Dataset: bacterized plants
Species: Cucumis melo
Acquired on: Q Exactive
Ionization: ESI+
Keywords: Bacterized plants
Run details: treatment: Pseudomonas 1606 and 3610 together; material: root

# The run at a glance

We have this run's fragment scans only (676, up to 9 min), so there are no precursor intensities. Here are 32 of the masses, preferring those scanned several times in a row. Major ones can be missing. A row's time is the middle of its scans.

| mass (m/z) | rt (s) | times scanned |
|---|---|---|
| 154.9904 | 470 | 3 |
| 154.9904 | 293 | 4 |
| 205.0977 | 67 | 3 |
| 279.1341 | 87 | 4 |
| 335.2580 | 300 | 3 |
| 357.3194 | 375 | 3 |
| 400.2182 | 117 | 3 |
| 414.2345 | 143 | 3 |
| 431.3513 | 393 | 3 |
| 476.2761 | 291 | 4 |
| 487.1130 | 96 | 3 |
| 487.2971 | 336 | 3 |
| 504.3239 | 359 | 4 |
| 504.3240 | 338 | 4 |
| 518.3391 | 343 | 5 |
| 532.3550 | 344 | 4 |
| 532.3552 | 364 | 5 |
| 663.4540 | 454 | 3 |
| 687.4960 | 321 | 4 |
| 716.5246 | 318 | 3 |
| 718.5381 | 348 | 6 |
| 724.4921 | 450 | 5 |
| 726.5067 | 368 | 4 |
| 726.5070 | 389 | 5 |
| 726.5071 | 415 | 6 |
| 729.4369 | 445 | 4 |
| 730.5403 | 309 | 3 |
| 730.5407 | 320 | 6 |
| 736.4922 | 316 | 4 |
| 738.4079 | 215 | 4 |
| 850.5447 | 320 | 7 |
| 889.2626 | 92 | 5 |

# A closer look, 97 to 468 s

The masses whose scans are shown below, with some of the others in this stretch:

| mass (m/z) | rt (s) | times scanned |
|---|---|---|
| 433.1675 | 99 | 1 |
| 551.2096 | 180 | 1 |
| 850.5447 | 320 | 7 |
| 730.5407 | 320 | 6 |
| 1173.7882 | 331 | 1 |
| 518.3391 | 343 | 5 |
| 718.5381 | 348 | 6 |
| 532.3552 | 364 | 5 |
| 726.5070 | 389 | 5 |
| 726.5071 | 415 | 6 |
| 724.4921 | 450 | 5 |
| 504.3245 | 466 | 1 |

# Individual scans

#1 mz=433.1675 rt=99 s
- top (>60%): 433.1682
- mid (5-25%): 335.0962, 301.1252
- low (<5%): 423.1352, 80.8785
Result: Ion formula probably C17H30NaO11+. Estimated probability 0.64.
Peak formulas, by exact mass: 301.1252 = C12H22NaO7+ (loss of C5H8O4) | 433.1682 = C17H30NaO11+ (precursor)

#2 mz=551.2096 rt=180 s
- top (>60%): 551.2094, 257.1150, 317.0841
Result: Ion formula probably C25H36NaO12+. Estimated probability 0.72.
Peak formulas, by exact mass: 257.1150 = C14H18NaO3+ | 317.0841 = C11H18NaO9+ | 551.2094 = C25H36NaO12+ (precursor)
Possible structures for C25H36O12 [M+Na]+ (probability): C=CC1(C)CC2OC(=O)C(C)=C2CC1C(=C)OC1OC(COC2OCC(O)(CO)C2O)C(O)C(O)C1O: 0.16 | something else: 0.84

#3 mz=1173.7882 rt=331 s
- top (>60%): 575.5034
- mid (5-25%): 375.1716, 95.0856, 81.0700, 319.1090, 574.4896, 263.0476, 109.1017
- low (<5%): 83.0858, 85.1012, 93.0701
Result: By mass alone: 109.1017 C8H13+, 95.0856 C7H11+, 81.0700 C6H9+. No confident formula. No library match.

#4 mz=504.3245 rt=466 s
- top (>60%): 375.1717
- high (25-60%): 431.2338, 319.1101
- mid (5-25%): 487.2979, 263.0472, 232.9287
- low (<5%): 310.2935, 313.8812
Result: Tentatively CC(C)(C)c1cc2c(c(C(C)(C)C)c1)OP(=O)(O)Oc1c(cc(C(C)(C)C)cc1C(C)(C)C)C2 (C29H43O4P, [M+NH4]+). Estimated probability 0.63.
Peak formulas, by exact mass: 263.0472 = C13H12O4P+ | 319.1101 = C17H20O4P+ (loss of C12H27N) | 375.1717 = C21H28O4P+ (loss of C8H19N) | 431.2338 = C25H36O4P+ (loss of C4H11N) | 487.2979 = C29H44O4P+ (loss of NH3)
Possible structures for C29H43O4P [M+NH4]+ (probability): CC(C)(C)c1cc2c(c(C(C)(C)C)c1)OP(=O)(O)Oc1c(cc(C(C)(C)C)cc1C(C)(C)C)C2: 0.63 | something else: 0.37

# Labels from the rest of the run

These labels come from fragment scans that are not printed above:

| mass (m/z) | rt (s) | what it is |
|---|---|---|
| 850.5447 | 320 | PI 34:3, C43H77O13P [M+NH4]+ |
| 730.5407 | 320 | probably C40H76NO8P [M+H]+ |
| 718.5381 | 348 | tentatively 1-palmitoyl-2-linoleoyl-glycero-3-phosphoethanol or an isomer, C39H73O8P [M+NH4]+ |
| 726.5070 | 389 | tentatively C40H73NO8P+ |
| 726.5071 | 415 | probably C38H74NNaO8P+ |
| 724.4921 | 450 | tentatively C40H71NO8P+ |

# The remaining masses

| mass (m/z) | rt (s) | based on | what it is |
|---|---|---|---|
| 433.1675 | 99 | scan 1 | tentatively C17H30NaO11+ |
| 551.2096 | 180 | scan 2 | tentatively C25H36NaO12+ |
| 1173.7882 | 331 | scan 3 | no label |
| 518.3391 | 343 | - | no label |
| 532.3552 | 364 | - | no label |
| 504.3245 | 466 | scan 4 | tentatively CC(C)(C)c1cc2c(c(C(C)(C)C)c1)OP(=O)(O)Oc1c(cc(C(C)(C)C)cc1C(C)(C)C)C2, C29H43O4P [M+NH4]+, usually a lab contaminant |